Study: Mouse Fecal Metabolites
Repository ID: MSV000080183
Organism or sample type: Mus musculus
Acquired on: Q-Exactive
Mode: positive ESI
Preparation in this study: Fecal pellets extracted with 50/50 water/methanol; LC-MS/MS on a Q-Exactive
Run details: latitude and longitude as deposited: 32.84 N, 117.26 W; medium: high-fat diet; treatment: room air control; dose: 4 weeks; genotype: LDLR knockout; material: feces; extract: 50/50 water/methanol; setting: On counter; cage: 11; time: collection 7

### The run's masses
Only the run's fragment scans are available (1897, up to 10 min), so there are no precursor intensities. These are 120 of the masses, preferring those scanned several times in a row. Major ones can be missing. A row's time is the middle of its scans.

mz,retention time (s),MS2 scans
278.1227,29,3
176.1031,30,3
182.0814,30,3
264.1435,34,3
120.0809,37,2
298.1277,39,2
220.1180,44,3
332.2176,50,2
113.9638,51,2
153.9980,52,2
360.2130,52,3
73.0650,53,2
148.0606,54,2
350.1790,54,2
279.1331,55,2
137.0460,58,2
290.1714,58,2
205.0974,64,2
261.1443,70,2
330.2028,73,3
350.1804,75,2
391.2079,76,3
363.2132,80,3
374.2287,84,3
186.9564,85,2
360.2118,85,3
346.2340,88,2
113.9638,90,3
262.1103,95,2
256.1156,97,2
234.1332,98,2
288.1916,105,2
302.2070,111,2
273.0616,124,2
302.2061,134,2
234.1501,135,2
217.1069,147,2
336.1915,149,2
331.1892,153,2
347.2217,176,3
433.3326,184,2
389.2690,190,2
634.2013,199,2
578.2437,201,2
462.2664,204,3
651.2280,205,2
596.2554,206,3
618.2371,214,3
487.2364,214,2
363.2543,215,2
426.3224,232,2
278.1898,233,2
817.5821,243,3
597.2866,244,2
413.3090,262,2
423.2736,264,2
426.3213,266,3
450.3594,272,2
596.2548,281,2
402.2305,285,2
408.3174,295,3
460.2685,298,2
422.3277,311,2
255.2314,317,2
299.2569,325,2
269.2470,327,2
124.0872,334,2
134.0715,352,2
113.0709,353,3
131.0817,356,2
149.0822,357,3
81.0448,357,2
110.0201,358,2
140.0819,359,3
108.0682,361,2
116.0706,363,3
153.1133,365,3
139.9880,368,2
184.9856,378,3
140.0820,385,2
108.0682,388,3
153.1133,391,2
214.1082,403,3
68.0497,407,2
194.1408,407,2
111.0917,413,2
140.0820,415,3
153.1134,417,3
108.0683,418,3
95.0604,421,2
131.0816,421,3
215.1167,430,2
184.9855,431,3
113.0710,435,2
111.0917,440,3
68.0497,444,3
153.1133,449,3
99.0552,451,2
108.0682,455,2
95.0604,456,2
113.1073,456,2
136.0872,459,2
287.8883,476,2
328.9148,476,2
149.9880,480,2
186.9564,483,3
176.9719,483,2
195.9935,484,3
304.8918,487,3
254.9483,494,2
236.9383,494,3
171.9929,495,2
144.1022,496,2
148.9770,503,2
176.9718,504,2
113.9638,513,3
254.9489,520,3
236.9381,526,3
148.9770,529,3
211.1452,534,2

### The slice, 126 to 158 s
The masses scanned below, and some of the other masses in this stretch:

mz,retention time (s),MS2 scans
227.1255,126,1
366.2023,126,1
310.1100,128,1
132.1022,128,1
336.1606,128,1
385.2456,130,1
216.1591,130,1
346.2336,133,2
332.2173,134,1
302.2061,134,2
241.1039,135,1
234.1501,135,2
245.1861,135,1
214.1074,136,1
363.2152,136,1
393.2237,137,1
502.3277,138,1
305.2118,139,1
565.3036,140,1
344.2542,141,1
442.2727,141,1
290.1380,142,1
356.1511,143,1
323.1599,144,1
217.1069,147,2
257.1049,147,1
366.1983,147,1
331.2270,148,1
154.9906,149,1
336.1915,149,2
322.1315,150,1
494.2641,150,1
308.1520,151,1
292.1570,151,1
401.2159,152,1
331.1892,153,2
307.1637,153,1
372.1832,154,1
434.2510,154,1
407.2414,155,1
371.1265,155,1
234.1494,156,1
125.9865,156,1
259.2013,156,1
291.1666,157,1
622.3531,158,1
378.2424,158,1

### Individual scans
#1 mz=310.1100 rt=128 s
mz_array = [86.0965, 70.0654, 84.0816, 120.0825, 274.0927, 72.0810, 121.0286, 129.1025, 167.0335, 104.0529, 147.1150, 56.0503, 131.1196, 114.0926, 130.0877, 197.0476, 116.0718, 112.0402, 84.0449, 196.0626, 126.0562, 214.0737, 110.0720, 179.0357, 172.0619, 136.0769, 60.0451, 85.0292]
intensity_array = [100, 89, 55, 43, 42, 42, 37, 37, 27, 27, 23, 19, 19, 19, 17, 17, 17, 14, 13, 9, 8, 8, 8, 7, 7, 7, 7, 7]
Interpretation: Low-mass fragments fit 112.0402 C5H6NO2+, 86.0965 C5H12N+, 85.0292 C4H5O2+, 84.0816 C5H10N+, 84.0449 C4H6NO+, 72.0810 C4H10N+, 70.0654 C4H8N+, 60.0451 C2H6NO+, 56.0503 C3H6N+. Tentative formulas, best first: C15H20NO4S+, score 0.28.

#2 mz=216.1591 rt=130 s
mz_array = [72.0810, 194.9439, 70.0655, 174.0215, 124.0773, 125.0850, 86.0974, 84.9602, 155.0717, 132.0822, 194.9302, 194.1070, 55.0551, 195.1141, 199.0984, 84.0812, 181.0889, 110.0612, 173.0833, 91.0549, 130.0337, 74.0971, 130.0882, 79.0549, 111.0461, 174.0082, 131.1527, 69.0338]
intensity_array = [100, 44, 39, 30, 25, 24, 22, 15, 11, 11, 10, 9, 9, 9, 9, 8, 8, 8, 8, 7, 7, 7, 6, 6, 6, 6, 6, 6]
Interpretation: Likely formula C11H21NO3 ([M+H]+, ion C11H22NO3+).
Peak assignments:
55.0551 = C4H7+
69.0338 = C4H5O+
70.0655 = C4H8N+
72.0810 = C4H10N+
74.0971 = C4H12N+
79.0549 = C6H7+
84.0812 = C5H10N+
86.0974 = C5H12N+
91.0549 = C7H7+

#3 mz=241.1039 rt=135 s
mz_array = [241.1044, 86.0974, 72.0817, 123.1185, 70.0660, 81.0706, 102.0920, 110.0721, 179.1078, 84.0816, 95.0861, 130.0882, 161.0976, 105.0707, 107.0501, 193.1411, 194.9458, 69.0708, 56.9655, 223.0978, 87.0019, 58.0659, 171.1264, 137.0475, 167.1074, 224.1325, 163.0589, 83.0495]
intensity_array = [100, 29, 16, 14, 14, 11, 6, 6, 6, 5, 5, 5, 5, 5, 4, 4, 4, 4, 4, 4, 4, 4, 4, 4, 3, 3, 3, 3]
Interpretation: Low-mass fragments fit 105.0707 C8H9+, 95.0861 C7H11+, 83.0495 C5H7O+, 81.0706 C6H9+, 69.0708 C5H9+.

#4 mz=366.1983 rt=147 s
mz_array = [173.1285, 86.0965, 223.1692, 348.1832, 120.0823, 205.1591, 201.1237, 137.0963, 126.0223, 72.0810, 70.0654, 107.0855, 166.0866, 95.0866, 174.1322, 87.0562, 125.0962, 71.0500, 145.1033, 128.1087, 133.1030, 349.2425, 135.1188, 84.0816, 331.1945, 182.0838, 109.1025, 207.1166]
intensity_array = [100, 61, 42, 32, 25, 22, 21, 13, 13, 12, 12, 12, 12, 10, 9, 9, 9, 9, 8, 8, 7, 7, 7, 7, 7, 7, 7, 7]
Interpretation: Low-mass fragments fit 107.0855 C8H11+, 95.0866 C7H11+, 87.0562 C3H7N2O+, 86.0965 C5H12N+, 84.0816 C5H10N+, 72.0810 C4H10N+, 71.0500 C4H7O+, 70.0654 C4H8N+.

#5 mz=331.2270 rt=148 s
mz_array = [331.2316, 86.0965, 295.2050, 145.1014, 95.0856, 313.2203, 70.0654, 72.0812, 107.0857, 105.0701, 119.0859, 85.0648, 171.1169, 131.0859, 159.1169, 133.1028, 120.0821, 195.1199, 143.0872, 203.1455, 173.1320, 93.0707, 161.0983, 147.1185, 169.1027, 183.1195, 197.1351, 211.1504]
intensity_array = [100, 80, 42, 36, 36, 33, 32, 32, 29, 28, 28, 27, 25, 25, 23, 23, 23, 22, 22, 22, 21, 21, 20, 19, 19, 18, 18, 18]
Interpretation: Precursor loses 2 H2O to 295.2050. Low-mass fragments fit 173.1320 C13H17+, 171.1169 C13H15+, 159.1169 C12H15+, 145.1014 C11H13+, 131.0859 C10H11+, 119.0859 C9H11+, 107.0857 C8H11+, 105.0701 C8H9+, 95.0856 C7H11+, 93.0707 C7H9+, 86.0965 C5H12N+, 72.0812 C4H10N+, 70.0654 C4H8N+.

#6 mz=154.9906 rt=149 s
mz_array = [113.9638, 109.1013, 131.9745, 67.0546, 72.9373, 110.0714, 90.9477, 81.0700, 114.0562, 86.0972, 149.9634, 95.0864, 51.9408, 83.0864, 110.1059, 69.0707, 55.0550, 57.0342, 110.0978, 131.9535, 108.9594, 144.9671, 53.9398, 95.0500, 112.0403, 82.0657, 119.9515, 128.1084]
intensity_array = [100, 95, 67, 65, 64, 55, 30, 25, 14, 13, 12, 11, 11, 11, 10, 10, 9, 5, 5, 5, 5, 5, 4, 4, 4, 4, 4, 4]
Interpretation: Probably not a sample metabolite as such: iron adduct ion, FeC4H7N2O+.

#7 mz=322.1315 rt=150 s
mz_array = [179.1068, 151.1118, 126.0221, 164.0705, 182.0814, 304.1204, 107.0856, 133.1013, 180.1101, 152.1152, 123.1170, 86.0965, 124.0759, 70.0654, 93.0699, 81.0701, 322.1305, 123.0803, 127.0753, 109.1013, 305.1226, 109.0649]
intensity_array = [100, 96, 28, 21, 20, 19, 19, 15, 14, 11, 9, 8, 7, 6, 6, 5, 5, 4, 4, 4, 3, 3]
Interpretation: Best ion formula, uncertain: C13H24NO6S+.
Peak assignments:
70.0654 = C4H8N+
81.0701 = C6H9+
86.0965 = C5H12N+
93.0699 = C7H9+
107.0856 = C8H11+
123.0803 = C8H11O+
123.1170 = C9H15+
124.0759 = C7H10NO+
126.0221 = C2H8NO3S+
133.1013 = C10H13+
151.1118 = C10H15O+
164.0705 = C9H10NO2+
179.1068 = C11H15O2+
182.0814 = C9H12NO3+
304.1204 = C13H22NO5S+ (H2O lost)
322.1305 = C13H24NO6S+ (precursor)

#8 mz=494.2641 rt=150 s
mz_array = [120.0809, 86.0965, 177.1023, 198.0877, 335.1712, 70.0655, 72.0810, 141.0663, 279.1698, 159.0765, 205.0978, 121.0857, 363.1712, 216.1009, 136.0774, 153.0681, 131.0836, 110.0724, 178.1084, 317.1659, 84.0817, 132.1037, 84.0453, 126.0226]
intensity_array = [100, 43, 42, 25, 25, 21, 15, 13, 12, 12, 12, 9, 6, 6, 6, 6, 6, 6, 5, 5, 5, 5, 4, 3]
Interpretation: Best ion formula, uncertain: C23H36N5O7+.
Peak assignments:
70.0655 = C4H8N+
72.0810 = C4H10N+
84.0453 = C4H6NO+
84.0817 = C5H10N+
86.0965 = C5H12N+
120.0809 = C8H10N+
141.0663 = C6H9N2O2+
159.0765 = C6H11N2O3+
177.1023 = C10H13N2O+
198.0877 = C8H12N3O3+
205.0978 = C11H13N2O2+
279.1698 = C15H23N2O3+
317.1659 = C21H21N2O+
335.1712 = C16H23N4O4+
363.1712 = C22H23N2O3+

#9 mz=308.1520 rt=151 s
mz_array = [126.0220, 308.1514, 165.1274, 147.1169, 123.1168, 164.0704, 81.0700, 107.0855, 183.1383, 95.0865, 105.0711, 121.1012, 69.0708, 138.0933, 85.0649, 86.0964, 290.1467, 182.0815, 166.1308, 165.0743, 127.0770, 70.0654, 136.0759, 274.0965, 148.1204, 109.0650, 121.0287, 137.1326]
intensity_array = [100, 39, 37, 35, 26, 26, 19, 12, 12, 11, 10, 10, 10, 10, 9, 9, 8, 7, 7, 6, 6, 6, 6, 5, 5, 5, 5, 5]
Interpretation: Likely formula C13H25NO5S ([M+H]+, ion C13H26NO5S+).
Peak assignments:
69.0708 = C5H9+
70.0654 = C4H8N+
81.0700 = C6H9+
85.0649 = C5H9O+
86.0964 = C5H12N+
95.0865 = C7H11+
107.0855 = C8H11+
109.0650 = C7H9O+
121.0287 = C7H5O2+
121.1012 = C9H13+
123.1168 = C9H15+
126.0220 = C2H8NO3S+
136.0759 = C8H10NO+
137.1326 = C10H17+
147.1169 = C11H15+
164.0704 = C9H10NO2+
165.1274 = C11H17O+
183.1383 = C11H19O2+
308.1514 = C13H26NO5S+ (precursor)

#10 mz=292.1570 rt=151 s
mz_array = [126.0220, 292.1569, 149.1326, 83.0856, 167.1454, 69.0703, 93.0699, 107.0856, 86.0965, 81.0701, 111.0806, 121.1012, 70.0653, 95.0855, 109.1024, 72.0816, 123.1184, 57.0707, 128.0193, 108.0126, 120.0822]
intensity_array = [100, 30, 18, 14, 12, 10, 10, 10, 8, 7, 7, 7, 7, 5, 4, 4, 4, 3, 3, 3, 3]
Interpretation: A weak lead: FA 11:1 amide of taurine, C13H25NO4S, [M+H]+.
Peak assignments:
69.0703 = C5H9+
70.0653 = C4H8N+
81.0701 = C6H9+
83.0856 = C6H11+
86.0965 = C5H12N+
93.0699 = C7H9+
95.0855 = C7H11+
107.0856 = C8H11+
111.0806 = C7H11O+
121.1012 = C9H13+
126.0220 = C2H8NO3S+
149.1326 = C11H17+
292.1569 = C13H26NO4S+ (precursor)

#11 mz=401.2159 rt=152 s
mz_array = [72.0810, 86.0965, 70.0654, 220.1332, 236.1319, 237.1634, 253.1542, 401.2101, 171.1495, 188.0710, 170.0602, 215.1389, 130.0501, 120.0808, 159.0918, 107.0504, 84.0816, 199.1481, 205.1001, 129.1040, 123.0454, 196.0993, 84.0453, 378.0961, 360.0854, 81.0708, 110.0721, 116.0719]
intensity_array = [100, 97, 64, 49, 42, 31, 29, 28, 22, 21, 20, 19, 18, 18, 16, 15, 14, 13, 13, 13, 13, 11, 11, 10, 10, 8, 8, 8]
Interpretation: Tentatively CC(C)C(NC(=O)C1CCCN1C(=O)C(N)Cc1c[nH]c2ccccc12)C(=O)O or a related isomer (C21H28N4O4, [M+H]+). A better scan would help confirm this.
Structure candidates for C21H28N4O4 [M+H]+, most likely first:
35% CC(C)C(NC(=O)C1CCCN1C(=O)C(N)Cc1c[nH]c2ccccc12)C(=O)O
3% CC(C)C(NC(=O)C(N)Cc1c[nH]c2ccccc12)C(=O)N1CCCC1C(=O)O
62% something else
Peak assignments:
70.0654 = C4H8N+
72.0810 = C4H10N+
81.0708 = C6H9+
84.0453 = C4H6NO+
84.0816 = C5H10N+
86.0965 = C5H12N+
110.0721 = C5H8N3+
120.0808 = C8H10N+
130.0501 = C5H8NO3+
159.0918 = C10H11N2+
170.0602 = C11H8NO+
171.1495 = C9H19N2O+
188.0710 = C11H10NO2+
196.0993 = C13H12N2+•
199.1481 = C15H19+
205.1001 = C16H13+
215.1389 = C10H19N2O3+
220.1332 = C13H18NO2+
236.1319 = C16H16N2+•
237.1634 = C18H21+
253.1542 = C13H21N2O3+

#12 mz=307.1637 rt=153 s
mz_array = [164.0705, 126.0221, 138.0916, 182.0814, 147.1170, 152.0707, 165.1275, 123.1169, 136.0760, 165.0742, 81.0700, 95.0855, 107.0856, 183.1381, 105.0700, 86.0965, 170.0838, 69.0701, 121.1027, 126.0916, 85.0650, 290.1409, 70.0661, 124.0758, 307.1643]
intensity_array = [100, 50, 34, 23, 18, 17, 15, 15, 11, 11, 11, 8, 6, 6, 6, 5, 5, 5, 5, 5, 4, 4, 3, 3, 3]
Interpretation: Tentative formulas, best first: C16H23N2O4+, score 0.68. Top candidate: [M+H]+ of C16H22N2O4. Under C16H23N2O4+: assigned product ions: 183.1381 C11H19O2+, 182.0814 C9H12NO3+, 165.1275 C11H17O+, 164.0705 C9H10NO2+, 152.0707 C8H10NO2+, 147.1170 C11H15+, 138.0916 C8H12NO+, 136.0760 C8H10NO+, 126.0916 C7H12NO+, 123.1169 C9H15+, 107.0856 C8H11+, 105.0700 C8H9+, 95.0855 C7H11+, 86.0965 C5H12N+, 85.0650 C5H9O+, 81.0700 C6H9+, 69.0701 C5H9+.

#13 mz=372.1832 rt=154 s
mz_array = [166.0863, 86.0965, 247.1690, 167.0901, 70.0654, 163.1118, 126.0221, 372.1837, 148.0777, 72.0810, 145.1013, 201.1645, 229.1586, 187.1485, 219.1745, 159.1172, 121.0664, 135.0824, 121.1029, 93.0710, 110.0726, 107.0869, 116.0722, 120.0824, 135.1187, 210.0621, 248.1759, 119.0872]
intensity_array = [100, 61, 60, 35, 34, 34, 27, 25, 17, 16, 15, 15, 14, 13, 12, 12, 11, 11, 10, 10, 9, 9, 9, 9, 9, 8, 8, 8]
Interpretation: Likely formula C18H29NO5S ([M+H]+, ion C18H30NO5S+).
Peak assignments:
70.0654 = C4H8N+
72.0810 = C4H10N+
86.0965 = C5H12N+
93.0710 = C7H9+
126.0221 = C2H8NO3S+
145.1013 = C11H13+
159.1172 = C12H15+
163.1118 = C11H15O+
166.0863 = C9H12NO2+
187.1485 = C14H19+
201.1645 = C15H21+
219.1745 = C15H23O+
229.1586 = C16H21O+
247.1690 = C16H23O2+
372.1837 = C18H30NO5S+ (precursor)

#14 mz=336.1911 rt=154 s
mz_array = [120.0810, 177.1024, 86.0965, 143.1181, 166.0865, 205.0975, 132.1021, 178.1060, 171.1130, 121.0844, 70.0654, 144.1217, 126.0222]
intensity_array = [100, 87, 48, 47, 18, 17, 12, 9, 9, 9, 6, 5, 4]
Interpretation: Tentatively Gly-Leu-Phe, CC(C)CC(NC(=O)CN)C(=O)NC(Cc1ccccc1)C(=O)O or a related isomer (C17H25N3O4, [M+H]+). Likely class: Carboxylic acids and derivatives.
Structure candidates for C17H25N3O4 [M+H]+, most likely first:
29% Gly-Leu-Phe, CC(C)CC(NC(=O)CN)C(=O)NC(Cc1ccccc1)C(=O)O
5% Gly-Phe-Leu, CC(C)CC(NC(=O)C(Cc1ccccc1)NC(=O)CN)C(=O)O
5% Gly-Phe-Ile, CCC(C)C(NC(=O)C(Cc1ccccc1)NC(=O)CN)C(=O)O
5% Gly-Ile-Phe, CCC(C)C(NC(=O)CN)C(=O)NC(Cc1ccccc1)C(=O)O
56% something else
Peak assignments:
70.0654 = C4H8N+
86.0965 = C5H12N+
120.0810 = C8H10N+
132.1021 = C6H14NO2+
143.1181 = C7H15N2O+
166.0865 = C9H12NO2+
171.1130 = C8H15N2O2+
177.1024 = C10H13N2O+
205.0975 = C11H13N2O2+

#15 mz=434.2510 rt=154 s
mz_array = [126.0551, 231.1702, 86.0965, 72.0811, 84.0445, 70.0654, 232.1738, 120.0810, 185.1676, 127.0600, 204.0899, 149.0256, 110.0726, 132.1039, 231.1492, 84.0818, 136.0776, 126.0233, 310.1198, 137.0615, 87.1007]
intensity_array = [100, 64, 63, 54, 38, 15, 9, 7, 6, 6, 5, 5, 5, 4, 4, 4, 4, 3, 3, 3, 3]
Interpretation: Likely formula C19H35N3O8 ([M+H]+, ion C19H36N3O8+).
Peak assignments:
70.0654 = C4H8N+
72.0811 = C4H10N+
84.0445 = C4H6NO+
86.0965 = C5H12N+
120.0810 = C8H10N+
126.0551 = C6H8NO2+
231.1702 = C11H23N2O3+

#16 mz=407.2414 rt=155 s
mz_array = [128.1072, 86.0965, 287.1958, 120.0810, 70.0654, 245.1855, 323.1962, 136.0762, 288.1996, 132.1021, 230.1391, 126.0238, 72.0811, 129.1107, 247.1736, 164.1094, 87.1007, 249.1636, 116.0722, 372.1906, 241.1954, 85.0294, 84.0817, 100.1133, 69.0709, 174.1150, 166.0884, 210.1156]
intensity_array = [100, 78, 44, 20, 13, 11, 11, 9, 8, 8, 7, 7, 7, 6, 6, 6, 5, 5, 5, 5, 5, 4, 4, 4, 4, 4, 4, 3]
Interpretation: Low-mass fragments fit 136.0762 C8H10NO+, 120.0810 C8H10N+, 86.0965 C5H12N+, 72.0811 C4H10N+, 70.0654 C4H8N+.

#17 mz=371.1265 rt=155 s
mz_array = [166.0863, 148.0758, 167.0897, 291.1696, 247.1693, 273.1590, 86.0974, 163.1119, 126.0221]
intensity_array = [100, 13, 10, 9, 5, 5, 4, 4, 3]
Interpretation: Tentative formulas, best first: C16H23N2O6S+, score 0.32.

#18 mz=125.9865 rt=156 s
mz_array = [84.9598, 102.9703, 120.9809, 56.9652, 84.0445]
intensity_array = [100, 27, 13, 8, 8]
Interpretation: Probably not a sample metabolite as such: calcium adduct ion, CaC3H4NO2+.

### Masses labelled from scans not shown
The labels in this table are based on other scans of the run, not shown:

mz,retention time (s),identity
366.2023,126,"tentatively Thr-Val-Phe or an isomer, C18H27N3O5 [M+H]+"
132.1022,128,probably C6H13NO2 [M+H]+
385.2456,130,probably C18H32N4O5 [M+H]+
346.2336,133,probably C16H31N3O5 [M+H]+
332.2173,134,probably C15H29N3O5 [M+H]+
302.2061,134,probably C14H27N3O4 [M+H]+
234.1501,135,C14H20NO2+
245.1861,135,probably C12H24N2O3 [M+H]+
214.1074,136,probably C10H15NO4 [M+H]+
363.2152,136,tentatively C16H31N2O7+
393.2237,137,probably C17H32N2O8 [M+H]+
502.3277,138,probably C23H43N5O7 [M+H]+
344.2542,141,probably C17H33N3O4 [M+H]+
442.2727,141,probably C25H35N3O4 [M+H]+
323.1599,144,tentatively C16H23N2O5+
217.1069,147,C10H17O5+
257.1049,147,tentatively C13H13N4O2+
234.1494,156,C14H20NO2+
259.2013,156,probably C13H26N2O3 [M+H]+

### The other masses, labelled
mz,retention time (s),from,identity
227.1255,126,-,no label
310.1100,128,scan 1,no label
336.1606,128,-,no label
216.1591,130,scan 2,probably C11H21NO3 [M+H]+
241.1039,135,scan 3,no label
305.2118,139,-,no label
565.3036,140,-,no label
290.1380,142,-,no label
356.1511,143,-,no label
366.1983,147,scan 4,no label
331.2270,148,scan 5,no label
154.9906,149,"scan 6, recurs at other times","probably an iron adduct ion (perhaps background, or a peak's tail)"
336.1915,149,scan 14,"tentatively Gly-Leu-Phe or an isomer, C17H25N3O4 [M+H]+"
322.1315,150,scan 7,tentatively C13H24NO6S+
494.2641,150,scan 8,tentatively C23H36N5O7+
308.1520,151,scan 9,probably C13H25NO5S [M+H]+
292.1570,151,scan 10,"tentatively FA 11:1 amide of taurine, C13H25NO4S [M+H]+"
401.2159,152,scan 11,"tentatively CC(C)C(NC(=O)C1CCCN1C(=O)C(N)Cc1c[nH]c2ccccc12)C(=O)O or an isomer, C21H28N4O4 [M+H]+"
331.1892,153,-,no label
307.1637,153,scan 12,no label
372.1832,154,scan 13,probably C18H29NO5S [M+H]+
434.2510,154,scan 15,probably C19H35N3O8 [M+H]+
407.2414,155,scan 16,no label
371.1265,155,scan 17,no label
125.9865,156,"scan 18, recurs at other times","probably a calcium adduct ion (perhaps background, or a peak's tail)"
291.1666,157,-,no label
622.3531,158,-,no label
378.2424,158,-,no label